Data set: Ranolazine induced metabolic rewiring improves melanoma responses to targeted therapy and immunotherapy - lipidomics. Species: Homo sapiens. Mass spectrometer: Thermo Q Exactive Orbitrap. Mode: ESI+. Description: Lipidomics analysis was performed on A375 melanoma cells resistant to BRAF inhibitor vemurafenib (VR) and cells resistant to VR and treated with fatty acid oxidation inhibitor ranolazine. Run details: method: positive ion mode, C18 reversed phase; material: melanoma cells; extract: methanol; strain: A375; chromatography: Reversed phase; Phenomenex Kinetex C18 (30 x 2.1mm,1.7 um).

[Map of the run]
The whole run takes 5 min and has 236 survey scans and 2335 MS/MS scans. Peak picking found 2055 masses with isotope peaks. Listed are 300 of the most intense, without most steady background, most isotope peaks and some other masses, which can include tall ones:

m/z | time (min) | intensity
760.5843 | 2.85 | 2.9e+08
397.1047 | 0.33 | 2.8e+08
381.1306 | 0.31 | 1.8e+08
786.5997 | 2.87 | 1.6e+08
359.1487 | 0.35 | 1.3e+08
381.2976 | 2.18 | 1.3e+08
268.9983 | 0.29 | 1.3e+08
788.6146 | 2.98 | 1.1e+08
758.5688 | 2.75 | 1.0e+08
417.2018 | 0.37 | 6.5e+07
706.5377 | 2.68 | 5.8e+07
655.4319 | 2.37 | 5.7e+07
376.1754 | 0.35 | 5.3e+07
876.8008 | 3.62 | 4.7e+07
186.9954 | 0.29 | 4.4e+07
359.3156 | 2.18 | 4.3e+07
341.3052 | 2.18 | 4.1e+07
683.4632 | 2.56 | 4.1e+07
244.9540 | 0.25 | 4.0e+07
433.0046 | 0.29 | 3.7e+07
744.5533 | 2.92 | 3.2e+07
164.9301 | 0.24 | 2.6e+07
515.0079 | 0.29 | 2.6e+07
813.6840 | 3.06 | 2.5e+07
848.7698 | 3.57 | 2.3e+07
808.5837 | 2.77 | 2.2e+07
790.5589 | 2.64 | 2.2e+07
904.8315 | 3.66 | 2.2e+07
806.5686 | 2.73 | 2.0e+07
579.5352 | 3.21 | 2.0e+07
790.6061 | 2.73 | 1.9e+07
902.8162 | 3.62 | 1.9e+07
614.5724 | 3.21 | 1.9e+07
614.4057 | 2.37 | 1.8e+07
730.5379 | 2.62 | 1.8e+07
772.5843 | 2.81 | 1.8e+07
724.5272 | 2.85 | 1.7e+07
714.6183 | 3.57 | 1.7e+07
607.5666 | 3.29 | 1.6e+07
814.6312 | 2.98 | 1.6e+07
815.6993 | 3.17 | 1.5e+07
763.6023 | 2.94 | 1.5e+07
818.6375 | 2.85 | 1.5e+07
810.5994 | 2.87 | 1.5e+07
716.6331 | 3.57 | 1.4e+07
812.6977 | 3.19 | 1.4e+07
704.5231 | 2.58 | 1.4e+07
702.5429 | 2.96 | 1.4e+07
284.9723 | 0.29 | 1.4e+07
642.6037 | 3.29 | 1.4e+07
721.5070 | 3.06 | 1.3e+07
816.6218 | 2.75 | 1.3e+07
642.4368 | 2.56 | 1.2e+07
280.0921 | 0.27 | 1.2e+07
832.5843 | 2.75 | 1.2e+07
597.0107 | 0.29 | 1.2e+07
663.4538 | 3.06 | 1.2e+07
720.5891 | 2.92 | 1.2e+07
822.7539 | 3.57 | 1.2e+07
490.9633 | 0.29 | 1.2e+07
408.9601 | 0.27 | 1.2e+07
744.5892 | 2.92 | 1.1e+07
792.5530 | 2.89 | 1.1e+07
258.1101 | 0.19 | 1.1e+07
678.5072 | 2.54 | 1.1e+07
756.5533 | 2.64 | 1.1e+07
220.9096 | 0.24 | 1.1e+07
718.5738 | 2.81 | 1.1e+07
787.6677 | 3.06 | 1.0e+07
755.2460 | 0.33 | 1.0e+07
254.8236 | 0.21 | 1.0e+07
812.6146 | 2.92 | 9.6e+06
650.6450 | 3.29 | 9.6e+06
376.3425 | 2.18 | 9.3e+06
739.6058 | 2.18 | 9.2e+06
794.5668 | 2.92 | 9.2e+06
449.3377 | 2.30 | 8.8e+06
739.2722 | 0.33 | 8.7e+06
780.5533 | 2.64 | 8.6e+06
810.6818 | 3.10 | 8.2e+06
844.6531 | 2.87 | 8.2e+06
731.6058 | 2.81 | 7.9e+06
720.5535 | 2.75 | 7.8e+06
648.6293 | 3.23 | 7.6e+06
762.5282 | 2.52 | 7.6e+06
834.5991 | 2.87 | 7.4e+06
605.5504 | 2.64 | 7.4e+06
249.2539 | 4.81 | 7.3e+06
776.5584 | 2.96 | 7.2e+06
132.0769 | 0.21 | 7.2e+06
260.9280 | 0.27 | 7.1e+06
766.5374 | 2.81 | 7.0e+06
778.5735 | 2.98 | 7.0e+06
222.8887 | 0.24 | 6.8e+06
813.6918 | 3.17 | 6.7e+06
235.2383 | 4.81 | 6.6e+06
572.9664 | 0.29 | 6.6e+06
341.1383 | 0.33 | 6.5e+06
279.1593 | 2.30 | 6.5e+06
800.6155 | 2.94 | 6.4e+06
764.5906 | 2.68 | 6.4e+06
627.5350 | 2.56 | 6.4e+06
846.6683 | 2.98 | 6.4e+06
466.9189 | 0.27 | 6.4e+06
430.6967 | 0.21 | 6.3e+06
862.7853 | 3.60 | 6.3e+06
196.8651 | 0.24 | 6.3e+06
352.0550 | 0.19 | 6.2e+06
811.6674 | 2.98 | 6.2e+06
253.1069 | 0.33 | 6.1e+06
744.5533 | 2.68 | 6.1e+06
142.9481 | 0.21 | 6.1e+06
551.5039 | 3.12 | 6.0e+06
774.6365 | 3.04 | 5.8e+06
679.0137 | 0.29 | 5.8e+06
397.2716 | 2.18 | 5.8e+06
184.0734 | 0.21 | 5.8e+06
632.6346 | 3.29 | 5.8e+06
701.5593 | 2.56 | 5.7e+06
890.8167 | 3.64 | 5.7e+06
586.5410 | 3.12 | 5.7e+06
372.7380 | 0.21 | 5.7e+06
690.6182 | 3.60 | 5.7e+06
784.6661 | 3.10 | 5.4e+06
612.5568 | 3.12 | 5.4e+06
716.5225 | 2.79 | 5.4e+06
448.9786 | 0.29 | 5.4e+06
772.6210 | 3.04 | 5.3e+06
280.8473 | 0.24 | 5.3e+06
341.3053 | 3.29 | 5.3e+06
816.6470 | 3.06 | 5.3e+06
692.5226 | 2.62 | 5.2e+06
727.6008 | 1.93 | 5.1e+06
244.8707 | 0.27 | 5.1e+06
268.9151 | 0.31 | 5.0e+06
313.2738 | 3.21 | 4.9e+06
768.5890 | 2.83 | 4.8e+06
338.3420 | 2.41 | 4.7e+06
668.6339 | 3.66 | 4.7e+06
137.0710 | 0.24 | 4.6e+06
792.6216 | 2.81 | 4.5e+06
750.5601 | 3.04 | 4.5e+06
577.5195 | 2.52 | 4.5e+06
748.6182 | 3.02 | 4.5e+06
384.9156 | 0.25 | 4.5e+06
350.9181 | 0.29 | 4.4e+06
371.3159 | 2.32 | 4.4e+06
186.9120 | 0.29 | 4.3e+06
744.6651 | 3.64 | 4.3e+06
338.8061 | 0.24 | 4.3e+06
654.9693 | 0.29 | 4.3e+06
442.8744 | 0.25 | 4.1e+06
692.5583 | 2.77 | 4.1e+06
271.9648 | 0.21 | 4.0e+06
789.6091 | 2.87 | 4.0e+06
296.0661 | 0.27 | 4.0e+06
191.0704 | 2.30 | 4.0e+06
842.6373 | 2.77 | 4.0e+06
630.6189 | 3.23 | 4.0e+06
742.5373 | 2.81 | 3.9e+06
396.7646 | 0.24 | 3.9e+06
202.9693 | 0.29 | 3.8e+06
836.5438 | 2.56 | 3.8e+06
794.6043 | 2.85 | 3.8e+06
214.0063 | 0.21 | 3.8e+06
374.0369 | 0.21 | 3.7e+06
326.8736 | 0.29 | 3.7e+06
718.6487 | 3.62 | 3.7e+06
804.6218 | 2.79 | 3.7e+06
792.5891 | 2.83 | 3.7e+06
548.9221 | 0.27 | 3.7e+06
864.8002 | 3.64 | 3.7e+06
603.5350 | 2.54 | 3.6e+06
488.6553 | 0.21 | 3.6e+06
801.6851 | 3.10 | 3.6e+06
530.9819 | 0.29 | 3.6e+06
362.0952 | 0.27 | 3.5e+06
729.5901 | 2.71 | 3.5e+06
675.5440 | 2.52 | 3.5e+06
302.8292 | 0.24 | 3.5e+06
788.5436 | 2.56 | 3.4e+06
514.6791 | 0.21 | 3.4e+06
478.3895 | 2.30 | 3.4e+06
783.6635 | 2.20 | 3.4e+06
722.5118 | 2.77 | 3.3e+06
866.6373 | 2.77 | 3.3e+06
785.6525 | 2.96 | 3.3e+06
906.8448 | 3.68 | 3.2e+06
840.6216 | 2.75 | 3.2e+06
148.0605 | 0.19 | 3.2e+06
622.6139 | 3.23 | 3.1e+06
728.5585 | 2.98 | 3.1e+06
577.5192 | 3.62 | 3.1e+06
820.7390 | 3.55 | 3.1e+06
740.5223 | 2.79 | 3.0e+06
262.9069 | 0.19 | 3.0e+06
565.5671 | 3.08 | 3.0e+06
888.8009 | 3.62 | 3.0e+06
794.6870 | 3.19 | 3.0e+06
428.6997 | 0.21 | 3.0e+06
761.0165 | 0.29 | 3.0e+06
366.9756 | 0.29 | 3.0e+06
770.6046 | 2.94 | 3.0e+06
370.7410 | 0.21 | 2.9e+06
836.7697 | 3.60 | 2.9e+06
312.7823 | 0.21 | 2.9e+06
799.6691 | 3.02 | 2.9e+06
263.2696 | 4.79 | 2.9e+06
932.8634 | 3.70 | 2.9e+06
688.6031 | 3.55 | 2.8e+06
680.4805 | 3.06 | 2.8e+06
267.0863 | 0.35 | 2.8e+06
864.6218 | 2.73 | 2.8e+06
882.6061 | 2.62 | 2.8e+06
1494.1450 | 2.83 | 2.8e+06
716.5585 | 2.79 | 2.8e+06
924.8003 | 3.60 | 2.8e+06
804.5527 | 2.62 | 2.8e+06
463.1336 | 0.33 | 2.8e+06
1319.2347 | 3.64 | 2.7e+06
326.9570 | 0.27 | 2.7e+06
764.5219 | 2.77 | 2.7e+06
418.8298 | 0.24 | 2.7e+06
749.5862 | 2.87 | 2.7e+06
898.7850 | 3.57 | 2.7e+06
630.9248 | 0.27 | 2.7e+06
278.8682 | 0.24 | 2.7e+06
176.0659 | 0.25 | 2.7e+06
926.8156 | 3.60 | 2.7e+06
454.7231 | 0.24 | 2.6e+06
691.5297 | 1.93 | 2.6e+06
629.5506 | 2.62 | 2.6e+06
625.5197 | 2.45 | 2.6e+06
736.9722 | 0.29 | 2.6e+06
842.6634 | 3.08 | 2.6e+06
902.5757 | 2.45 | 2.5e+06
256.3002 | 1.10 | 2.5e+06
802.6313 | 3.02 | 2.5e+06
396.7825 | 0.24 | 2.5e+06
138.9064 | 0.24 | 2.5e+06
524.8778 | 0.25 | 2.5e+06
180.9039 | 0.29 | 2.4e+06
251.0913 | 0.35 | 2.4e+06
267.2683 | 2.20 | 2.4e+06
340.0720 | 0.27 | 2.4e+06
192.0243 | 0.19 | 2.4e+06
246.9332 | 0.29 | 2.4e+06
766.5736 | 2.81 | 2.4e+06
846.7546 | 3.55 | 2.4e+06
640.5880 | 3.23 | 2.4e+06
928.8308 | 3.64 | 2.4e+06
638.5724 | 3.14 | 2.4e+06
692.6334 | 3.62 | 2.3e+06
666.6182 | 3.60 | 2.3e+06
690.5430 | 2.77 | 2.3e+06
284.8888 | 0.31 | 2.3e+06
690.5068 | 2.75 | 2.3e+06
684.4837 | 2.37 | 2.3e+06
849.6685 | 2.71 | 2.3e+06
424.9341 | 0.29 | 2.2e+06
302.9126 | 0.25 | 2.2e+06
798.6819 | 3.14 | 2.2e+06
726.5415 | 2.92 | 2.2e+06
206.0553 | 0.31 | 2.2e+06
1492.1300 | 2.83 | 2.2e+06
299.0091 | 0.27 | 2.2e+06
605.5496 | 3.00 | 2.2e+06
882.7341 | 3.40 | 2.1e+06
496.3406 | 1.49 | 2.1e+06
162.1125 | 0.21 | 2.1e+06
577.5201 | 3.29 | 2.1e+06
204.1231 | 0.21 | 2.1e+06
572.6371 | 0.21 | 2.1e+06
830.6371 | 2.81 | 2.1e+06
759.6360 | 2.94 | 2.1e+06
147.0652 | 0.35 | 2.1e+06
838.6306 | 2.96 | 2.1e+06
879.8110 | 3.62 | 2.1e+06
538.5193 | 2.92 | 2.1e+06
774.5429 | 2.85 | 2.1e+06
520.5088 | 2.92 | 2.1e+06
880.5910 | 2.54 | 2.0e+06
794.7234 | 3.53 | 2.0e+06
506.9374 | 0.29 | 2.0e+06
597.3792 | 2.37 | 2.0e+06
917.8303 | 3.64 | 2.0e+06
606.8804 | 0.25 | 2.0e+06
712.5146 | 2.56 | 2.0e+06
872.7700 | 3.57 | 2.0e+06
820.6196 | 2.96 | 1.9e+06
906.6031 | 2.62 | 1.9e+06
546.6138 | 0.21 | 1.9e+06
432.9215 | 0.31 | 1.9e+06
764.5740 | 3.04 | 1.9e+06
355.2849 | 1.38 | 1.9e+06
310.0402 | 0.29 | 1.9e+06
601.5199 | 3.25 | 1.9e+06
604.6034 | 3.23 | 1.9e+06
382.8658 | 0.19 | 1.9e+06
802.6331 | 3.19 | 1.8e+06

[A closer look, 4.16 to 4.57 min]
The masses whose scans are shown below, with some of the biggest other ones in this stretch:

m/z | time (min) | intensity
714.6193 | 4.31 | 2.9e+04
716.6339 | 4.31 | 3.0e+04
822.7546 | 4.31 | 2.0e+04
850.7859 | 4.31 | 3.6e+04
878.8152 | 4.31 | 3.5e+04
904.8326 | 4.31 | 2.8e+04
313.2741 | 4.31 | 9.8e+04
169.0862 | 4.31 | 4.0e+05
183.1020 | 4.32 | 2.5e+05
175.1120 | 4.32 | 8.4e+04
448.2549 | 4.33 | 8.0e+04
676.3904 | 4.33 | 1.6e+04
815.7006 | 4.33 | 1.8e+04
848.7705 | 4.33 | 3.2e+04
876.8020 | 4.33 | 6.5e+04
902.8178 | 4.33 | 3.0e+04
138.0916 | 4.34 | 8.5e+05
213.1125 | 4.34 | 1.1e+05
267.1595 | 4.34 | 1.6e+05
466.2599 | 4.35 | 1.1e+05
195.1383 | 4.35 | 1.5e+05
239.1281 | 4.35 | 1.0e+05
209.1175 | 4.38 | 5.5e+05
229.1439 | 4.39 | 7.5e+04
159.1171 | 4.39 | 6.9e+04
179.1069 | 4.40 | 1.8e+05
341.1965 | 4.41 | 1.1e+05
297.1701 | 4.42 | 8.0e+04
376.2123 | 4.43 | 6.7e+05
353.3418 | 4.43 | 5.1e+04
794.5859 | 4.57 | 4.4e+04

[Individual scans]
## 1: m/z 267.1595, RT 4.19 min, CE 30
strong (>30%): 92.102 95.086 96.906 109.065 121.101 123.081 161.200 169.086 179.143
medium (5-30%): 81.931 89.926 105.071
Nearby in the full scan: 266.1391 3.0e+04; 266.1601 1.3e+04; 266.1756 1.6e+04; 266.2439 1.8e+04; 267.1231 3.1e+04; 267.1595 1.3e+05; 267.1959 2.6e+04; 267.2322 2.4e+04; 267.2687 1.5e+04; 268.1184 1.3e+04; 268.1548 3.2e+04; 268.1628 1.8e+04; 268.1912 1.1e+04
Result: The ion is C15H23O4+. This scan alone may not settle the call.
Peak formulas, by exact mass:
- 169.086 C9H13O3+ (loss of C6H10O)
- 123.081 C8H11O+
- 121.101 C9H13+
- 109.065 C7H9O+
- 105.071 C8H9+
- 95.086 C7H11+

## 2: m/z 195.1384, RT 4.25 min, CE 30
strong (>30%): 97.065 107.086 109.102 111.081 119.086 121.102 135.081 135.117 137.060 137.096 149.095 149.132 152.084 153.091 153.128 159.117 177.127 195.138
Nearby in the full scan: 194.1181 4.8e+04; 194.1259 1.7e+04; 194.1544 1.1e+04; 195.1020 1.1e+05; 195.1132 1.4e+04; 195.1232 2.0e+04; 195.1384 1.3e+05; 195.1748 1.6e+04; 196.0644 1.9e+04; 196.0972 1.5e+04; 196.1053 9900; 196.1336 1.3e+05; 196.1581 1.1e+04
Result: The ion is C12H19O2+.
Peak formulas, by exact mass:
- 195.138 precursor
- 177.127 C12H17O+ (loss of H2O)
- 159.117 C12H15+ (loss of 2 H2O)
- 153.128 C10H17O+ (loss of C2H2O)
- 153.091 C9H13O2+ (loss of C3H6)
- 152.084 C9H12O2+•
- 149.132 C11H17+ (loss of CH2O2)
- 137.096 C9H13O+ (loss of C3H6O)
- 137.060 C8H9O2+ (loss of C4H10)
- 135.117 C10H15+ (loss of C2H4O2)
- 135.081 C9H11O+ (loss of C3H8O)
- 121.102 C9H13+ (loss of C3H6O2)
- 119.086 C9H11+ (loss of C3H8O2)
- 111.081 C7H11O+ (loss of C5H8O)
- 109.102 C8H13+ (loss of C4H6O2)
- 107.086 C8H11+ (loss of C4H8O2)
- 97.065 C6H9O+ (loss of C6H10O)

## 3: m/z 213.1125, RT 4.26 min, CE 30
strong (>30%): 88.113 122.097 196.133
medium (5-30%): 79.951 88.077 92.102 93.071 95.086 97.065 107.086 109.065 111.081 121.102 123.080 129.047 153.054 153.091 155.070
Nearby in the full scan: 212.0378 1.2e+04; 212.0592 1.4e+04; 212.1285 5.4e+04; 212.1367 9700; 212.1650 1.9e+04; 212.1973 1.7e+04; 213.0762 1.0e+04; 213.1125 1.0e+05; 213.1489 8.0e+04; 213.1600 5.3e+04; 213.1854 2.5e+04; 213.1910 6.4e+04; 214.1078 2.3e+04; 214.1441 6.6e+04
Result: Tentative composition C11H17O4+. The call may need more than this one scan. The spectrum may be mixed.

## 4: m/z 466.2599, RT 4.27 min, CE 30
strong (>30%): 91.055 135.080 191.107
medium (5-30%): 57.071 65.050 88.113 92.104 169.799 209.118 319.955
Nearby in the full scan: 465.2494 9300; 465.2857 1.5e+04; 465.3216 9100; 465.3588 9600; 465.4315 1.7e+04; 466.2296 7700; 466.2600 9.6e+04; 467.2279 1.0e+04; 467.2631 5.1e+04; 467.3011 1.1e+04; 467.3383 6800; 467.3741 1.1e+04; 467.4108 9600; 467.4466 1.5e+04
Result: The ion is C28H36NO5+.
Peak formulas, by exact mass:
- 209.118 C12H17O3+
- 191.107 C12H15O2+
- 135.080 C9H11O+
- 91.055 C7H7+
- 57.071 C4H9+

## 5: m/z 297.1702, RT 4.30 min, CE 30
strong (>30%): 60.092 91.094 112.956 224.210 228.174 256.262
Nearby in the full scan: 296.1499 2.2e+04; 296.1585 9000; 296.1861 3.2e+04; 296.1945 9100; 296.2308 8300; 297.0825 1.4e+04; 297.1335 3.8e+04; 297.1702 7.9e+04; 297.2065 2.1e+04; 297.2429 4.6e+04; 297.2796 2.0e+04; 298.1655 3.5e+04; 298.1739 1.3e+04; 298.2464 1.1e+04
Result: Tentative composition C16H25O5+. Another ion of the same compound would help confirm this. Much of the strong signal is not assigned to this ion. The spectrum may be mixed.

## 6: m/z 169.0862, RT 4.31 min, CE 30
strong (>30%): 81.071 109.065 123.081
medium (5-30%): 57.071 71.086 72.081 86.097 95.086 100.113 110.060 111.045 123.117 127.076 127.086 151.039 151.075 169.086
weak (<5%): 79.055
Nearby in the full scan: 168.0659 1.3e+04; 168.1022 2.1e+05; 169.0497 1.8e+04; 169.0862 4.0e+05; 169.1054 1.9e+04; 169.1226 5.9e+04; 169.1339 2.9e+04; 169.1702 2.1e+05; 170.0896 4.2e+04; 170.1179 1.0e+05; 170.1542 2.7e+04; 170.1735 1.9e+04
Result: Level 4: C9H13O3+.
Peak formulas, by exact mass:
- 169.086 precursor
- 151.075 C9H11O2+ (loss of H2O)
- 127.076 C7H11O2+ (loss of C2H2O)
- 123.081 C8H11O+ (loss of CH2O2)
- 111.045 C6H7O2+ (loss of C3H6O)
- 109.065 C7H9O+ (loss of C2H4O2)
- 95.086 C7H11+ (loss of C2H2O3)
- 81.071 C6H9+ (loss of C3H4O3)
- 79.055 C6H7+ (loss of C3H6O3)
- 71.086 C5H11+ (loss of C4H2O3)
- 57.071 C4H9+

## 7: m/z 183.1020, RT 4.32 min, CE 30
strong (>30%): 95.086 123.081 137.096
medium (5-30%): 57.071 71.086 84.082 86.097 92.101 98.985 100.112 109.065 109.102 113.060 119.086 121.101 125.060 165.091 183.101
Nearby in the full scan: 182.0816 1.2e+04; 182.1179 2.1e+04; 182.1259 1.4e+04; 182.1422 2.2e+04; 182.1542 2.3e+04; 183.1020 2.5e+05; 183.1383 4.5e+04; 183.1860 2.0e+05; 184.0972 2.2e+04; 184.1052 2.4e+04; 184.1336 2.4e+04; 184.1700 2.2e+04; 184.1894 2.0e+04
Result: Precursor loses CH2O2 to 137.096, C2H4O2 to 123.081. By mass alone: 125.060 C7H9O2+, 119.086 C9H11+, 109.102 C8H13+, 109.065 C7H9O+, 95.086 C7H11+, 71.086 C5H11+, 57.071 C4H9+. The spectrum may be mixed.

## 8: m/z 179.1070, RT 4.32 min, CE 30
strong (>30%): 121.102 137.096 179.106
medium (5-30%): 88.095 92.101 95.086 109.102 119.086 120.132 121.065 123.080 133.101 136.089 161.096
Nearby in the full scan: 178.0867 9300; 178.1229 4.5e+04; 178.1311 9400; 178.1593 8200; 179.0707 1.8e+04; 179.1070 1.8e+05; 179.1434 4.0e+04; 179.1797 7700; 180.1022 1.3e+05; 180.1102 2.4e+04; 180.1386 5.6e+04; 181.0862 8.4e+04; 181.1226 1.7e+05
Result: The ion is C11H15O2+.
Peak formulas, by exact mass:
- 179.106 precursor
- 161.096 C11H13O+ (loss of H2O)
- 137.096 C9H13O+ (loss of C2H2O)
- 133.101 C10H13+ (loss of CH2O2)
- 123.080 C8H11O+ (loss of C3H4O)
- 121.102 C9H13+ (loss of C2H2O2)
- 121.065 C8H9O+ (loss of C3H6O)
- 119.086 C9H11+ (loss of C2H4O2)
- 109.102 C8H13+ (loss of C3H2O2)
- 95.086 C7H11+ (loss of C4H4O2)

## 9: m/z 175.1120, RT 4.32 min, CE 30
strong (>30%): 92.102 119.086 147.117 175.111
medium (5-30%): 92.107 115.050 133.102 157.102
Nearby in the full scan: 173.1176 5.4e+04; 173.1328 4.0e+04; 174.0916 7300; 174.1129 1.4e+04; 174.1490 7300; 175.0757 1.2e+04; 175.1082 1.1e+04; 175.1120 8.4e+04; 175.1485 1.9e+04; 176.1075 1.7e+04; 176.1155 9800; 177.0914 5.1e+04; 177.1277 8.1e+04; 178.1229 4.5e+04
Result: The ion is C12H15O+. This scan alone may not settle the call.
Peak formulas, by exact mass:
- 175.111 precursor
- 157.102 C12H13+ (loss of H2O)
- 147.117 C11H15+ (loss of CO)
- 133.102 C10H13+ (loss of C2H2O)
- 119.086 C9H11+ (loss of C3H4O)

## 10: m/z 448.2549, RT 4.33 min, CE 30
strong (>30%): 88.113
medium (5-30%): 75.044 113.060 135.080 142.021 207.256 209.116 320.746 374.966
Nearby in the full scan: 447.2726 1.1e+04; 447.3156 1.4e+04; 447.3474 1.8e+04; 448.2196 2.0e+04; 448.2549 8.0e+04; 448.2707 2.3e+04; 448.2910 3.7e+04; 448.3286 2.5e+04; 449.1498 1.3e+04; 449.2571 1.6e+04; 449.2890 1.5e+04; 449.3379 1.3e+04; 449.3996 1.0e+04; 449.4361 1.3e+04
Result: By mass alone: 113.060 C6H9O2+, 88.113 C5H14N+, 75.044 C3H7O2+. The spectrum may be mixed.

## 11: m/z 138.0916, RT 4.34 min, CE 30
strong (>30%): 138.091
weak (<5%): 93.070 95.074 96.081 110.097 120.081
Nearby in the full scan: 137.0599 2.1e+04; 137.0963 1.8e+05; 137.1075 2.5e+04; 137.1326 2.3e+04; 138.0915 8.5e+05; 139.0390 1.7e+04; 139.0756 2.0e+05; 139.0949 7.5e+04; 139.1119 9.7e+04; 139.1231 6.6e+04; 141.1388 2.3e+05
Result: The ion is C8H12NO+.
Peak formulas, by exact mass:
- 138.091 precursor
- 120.081 C8H10N+ (loss of H2O)
- 110.097 C7H12N+ (loss of CO)
- 96.081 C6H10N+ (loss of C2H2O)
- 93.070 C7H9+ (loss of CH3NO)

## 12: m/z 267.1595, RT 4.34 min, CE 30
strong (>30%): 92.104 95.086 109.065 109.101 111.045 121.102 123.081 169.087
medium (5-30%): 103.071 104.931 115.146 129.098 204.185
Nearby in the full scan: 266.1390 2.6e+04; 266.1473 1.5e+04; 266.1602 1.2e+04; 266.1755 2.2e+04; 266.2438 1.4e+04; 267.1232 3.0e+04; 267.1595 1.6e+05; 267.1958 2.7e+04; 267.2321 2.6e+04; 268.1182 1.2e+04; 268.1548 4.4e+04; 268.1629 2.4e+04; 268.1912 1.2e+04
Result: The ion is C15H23O4+.
Peak formulas, by exact mass:
- 169.087 C9H13O3+ (loss of C6H10O)
- 123.081 C8H11O+
- 121.102 C9H13+
- 111.045 C6H7O2+
- 109.101 C8H13+
- 109.065 C7H9O+
- 95.086 C7H11+

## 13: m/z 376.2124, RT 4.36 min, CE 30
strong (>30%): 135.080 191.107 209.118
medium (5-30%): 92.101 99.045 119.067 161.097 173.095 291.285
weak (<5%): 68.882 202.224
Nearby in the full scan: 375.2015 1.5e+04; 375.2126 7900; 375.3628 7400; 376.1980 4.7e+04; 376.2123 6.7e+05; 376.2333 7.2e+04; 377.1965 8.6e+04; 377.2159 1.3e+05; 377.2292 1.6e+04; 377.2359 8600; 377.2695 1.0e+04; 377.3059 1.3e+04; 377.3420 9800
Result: Bisphenol A (2,3-dihydroxypropyl) glycidyl ether, C21H26O5, [M+NH4]+, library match (level 2). SMILES CC(C)(c1ccc(OCC(O)CO)cc1)c1ccc(OCC2CO2)cc1.
Peak formulas, by exact mass:
- 209.118 C12H17O3+ from *C(C)(C)c1ccc(OCC(O)CO)cc1
- 191.107 C12H15O2+ from *C(C)(C)c1ccc(OCC2CO2)cc1
- 161.097 C11H13O+
- 135.080 C9H11O+

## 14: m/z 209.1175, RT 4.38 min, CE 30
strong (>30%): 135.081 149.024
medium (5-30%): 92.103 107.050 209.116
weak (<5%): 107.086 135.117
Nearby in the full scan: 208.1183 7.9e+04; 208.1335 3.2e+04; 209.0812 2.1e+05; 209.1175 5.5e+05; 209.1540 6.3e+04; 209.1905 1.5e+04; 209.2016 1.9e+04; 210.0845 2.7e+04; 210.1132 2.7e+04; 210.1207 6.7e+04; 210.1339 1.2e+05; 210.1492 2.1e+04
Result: The ion is C12H17O3+. May be an in-source fragment.
Peak formulas, by exact mass:
- 209.116 precursor
- 135.081 C9H11O+ (loss of C3H6O2)
- 107.050 C7H7O+

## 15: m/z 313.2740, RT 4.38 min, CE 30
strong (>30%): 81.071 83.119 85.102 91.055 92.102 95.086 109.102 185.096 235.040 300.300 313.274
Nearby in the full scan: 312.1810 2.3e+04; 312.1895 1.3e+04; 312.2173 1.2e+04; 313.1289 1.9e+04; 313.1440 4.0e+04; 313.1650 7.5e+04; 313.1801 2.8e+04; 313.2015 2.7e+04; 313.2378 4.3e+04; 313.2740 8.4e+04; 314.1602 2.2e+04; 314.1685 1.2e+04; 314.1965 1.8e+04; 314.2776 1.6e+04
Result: C19H37O3+; most likely C19H36O3 as [M+H]+. No structure assigned. The spectrum may be mixed.
Peak formulas, by exact mass:
- 313.274 precursor
- 109.102 C8H13+
- 95.086 C7H11+
- 91.055 C7H7+
- 85.102 C6H13+
- 81.071 C6H9+

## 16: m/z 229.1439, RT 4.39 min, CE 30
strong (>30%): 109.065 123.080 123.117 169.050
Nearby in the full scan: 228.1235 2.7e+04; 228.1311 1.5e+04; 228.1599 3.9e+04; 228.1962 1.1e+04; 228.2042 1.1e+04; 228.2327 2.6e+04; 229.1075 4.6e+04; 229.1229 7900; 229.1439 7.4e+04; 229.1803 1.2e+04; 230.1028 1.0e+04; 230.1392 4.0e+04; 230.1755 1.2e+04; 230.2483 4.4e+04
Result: C12H21O4+; most likely C12H20O4 as [M+H]+. No structure assigned.
Peak formulas, by exact mass:
- 123.117 C9H15+
- 123.080 C8H11O+
- 109.065 C7H9O+

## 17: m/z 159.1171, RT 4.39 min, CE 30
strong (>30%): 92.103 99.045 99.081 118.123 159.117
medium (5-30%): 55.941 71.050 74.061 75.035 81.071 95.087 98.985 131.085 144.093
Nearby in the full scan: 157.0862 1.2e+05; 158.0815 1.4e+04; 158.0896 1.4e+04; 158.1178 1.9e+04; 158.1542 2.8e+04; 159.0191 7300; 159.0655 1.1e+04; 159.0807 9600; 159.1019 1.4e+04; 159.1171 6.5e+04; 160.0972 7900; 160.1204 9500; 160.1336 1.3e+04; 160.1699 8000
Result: Tentative composition C12H15+. The call may need more than this one scan. Much of the strong signal is not assigned to this ion. The spectrum may be mixed.

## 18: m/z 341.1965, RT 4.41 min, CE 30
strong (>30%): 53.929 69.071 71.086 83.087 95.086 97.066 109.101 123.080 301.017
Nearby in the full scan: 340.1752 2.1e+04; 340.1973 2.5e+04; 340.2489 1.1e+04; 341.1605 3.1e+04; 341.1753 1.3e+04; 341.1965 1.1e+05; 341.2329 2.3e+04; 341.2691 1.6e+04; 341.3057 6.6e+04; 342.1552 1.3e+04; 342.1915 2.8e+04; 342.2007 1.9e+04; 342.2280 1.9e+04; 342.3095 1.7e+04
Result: Tentative composition C18H29O6+. The call may need more than this one scan. The spectrum may be mixed.
Peak formulas, by exact mass:
- 109.101 C8H13+
- 97.066 C6H9O+
- 95.086 C7H11+
- 83.087 C6H11+
- 71.086 C5H11+
- 69.071 C5H9+

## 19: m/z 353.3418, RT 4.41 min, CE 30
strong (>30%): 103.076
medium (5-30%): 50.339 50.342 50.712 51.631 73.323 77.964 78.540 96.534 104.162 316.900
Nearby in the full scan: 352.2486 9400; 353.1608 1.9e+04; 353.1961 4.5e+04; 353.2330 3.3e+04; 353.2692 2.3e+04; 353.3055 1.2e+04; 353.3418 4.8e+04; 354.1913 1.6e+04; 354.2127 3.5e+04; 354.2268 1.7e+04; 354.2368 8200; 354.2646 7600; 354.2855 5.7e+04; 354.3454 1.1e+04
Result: Tentative composition C23H45O2+. This scan alone may not settle the call. Much of the strong signal is not assigned to this ion. The spectrum may be mixed.

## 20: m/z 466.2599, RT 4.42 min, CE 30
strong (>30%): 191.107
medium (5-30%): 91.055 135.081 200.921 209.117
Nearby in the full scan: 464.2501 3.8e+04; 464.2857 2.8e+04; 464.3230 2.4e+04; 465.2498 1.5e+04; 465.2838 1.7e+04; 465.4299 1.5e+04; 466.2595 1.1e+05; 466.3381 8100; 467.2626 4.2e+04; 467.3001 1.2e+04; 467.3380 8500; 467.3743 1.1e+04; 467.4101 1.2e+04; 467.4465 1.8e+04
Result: By mass alone: 135.081 C9H11O+, 91.055 C7H7+.

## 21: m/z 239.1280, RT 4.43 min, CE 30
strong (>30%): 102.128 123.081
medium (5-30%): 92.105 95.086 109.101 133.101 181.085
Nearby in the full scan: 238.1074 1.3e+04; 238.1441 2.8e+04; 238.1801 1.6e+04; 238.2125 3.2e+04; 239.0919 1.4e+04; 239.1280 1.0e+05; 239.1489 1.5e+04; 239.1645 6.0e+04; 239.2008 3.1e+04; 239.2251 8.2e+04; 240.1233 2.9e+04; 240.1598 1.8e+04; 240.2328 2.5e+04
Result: The ion is C13H19O4+. May be an in-source fragment. The spectrum may be mixed.

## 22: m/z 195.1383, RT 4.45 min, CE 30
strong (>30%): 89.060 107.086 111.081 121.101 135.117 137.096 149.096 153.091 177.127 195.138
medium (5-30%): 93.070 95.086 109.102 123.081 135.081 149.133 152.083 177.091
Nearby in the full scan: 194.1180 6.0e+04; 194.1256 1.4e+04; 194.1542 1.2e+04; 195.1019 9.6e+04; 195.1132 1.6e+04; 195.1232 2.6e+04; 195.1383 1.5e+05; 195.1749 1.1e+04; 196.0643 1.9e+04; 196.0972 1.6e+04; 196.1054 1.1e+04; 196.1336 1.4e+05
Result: The ion is C12H19O2+.
Peak formulas, by exact mass:
- 195.138 precursor
- 153.091 C9H13O2+ (loss of C3H6)
- 149.133 C11H17+ (loss of CH2O2)
- 149.096 C10H13O+ (loss of C2H6O)
- 137.096 C9H13O+ (loss of C3H6O)
- 135.117 C10H15+ (loss of C2H4O2)
- 135.081 C9H11O+ (loss of C3H8O)
- 123.081 C8H11O+ (loss of C4H8O)
- 121.101 C9H13+ (loss of C3H6O2)
- 111.081 C7H11O+ (loss of C5H8O)
- 109.102 C8H13+ (loss of C4H6O2)
- 107.086 C8H11+ (loss of C4H8O2)
- 95.086 C7H11+
- 93.070 C7H9+

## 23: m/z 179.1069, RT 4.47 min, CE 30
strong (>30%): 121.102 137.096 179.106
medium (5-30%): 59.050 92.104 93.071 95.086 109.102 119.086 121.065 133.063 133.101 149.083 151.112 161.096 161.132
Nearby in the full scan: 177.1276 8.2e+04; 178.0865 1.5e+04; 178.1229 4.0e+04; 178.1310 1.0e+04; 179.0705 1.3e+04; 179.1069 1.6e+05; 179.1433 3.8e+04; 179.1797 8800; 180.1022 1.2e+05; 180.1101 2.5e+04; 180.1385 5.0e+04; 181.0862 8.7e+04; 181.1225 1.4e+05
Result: The ion is C11H15O2+.
Peak formulas, by exact mass:
- 179.106 precursor
- 161.096 C11H13O+ (loss of H2O)
- 151.112 C10H15O+ (loss of CO)
- 137.096 C9H13O+ (loss of C2H2O)
- 133.101 C10H13+ (loss of CH2O2)
- 121.102 C9H13+ (loss of C2H2O2)
- 121.065 C8H9O+ (loss of C3H6O)
- 119.086 C9H11+ (loss of C2H4O2)
- 109.102 C8H13+ (loss of C3H2O2)
- 95.086 C7H11+ (loss of C4H4O2)
- 93.071 C7H9+ (loss of C4H6O2)
- 59.050 C3H7O+

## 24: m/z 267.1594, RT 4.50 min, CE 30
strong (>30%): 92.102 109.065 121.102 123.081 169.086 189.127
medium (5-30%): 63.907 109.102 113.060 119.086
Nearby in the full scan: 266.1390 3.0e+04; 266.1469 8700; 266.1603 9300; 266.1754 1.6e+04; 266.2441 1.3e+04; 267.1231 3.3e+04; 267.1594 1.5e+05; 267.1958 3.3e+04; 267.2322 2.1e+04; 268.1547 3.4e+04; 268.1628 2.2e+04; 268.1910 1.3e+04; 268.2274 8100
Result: The ion is C15H23O4+.
Peak formulas, by exact mass:
- 169.086 C9H13O3+ (loss of C6H10O)
- 123.081 C8H11O+
- 121.102 C9H13+
- 119.086 C9H11+
- 113.060 C6H9O2+
- 109.102 C8H13+
- 109.065 C7H9O+

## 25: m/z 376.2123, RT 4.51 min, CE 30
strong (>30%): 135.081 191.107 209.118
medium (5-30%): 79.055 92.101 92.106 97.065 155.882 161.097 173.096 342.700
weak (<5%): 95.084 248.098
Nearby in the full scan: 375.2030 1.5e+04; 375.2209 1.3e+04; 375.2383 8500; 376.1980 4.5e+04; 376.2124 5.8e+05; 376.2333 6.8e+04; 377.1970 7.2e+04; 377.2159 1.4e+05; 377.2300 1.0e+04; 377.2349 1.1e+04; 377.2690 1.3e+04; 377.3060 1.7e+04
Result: Level 2: Bisphenol A (2,3-dihydroxypropyl) glycidyl ether | C21H26O5 | [M+NH4]+ | CC(C)(c1ccc(OCC(O)CO)cc1)c1ccc(OCC2CO2)cc1.
Peak formulas, by exact mass:
- 209.118 C12H17O3+ from *C(C)(C)c1ccc(OCC(O)CO)cc1
- 191.107 C12H15O2+ from *C(C)(C)c1ccc(OCC2CO2)cc1
- 173.096 C12H13O+
- 161.097 C11H13O+
- 135.081 C9H11O+

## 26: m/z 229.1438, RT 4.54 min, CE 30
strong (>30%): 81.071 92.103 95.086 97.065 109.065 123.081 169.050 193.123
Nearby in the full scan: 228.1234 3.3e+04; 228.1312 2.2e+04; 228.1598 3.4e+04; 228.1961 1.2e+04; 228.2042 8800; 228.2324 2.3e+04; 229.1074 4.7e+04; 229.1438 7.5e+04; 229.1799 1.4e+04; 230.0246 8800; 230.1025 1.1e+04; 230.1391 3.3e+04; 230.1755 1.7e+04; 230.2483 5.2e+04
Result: The ion is C12H21O4+.
Peak formulas, by exact mass:
- 193.123 C12H17O2+ (loss of 2 H2O)
- 123.081 C8H11O+
- 109.065 C7H9O+
- 97.065 C6H9O+
- 95.086 C7H11+
- 81.071 C6H9+

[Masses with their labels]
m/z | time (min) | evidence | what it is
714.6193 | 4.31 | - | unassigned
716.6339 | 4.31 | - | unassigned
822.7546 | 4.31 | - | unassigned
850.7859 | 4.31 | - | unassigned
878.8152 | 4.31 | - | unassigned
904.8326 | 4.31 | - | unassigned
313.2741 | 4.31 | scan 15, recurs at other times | probably C19H36O3 [M+H]+ (the spectrum may be mixed) (perhaps background, or a peak's tail)
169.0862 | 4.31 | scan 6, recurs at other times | C9H13O3+ (perhaps background, or a peak's tail)
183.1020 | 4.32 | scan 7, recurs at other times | unassigned (perhaps background, or a peak's tail)
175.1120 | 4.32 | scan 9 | probably C12H15O+
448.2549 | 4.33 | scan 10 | unassigned
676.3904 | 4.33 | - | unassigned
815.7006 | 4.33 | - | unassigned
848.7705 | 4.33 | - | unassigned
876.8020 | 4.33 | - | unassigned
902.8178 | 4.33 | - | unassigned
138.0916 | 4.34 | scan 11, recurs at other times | C8H12NO+ (perhaps background, or a peak's tail)
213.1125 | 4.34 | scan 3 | tentatively C11H17O4+ (the spectrum may be mixed)
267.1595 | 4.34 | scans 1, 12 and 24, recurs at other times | probably C15H23O4+ (perhaps background, or a peak's tail)
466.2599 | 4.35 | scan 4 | C28H36NO5+
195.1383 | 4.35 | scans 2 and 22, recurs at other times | C12H19O2+ (perhaps background, or a peak's tail)
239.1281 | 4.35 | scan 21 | probably C13H19O4+ (the spectrum may be mixed)
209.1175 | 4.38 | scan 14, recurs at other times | C12H17O3+ (perhaps background, or a peak's tail)
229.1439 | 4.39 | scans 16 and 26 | probably C12H20O4 [M+H]+
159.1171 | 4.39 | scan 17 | tentatively C12H15+ (the spectrum may be mixed)
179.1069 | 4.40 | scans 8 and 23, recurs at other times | C11H15O2+ (perhaps background, or a peak's tail)
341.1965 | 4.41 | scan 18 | tentatively C18H29O6+ (the spectrum may be mixed)
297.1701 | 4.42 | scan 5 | tentatively C16H25O5+ (the spectrum may be mixed)
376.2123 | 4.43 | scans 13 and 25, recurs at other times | putatively Bisphenol A (2,3-dihydroxypropyl) glycidyl ether, C21H26O5 [M+NH4]+, usually a lab contaminant (perhaps background, or a peak's tail)
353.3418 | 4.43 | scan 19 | tentatively C23H45O2+ (the spectrum may be mixed)
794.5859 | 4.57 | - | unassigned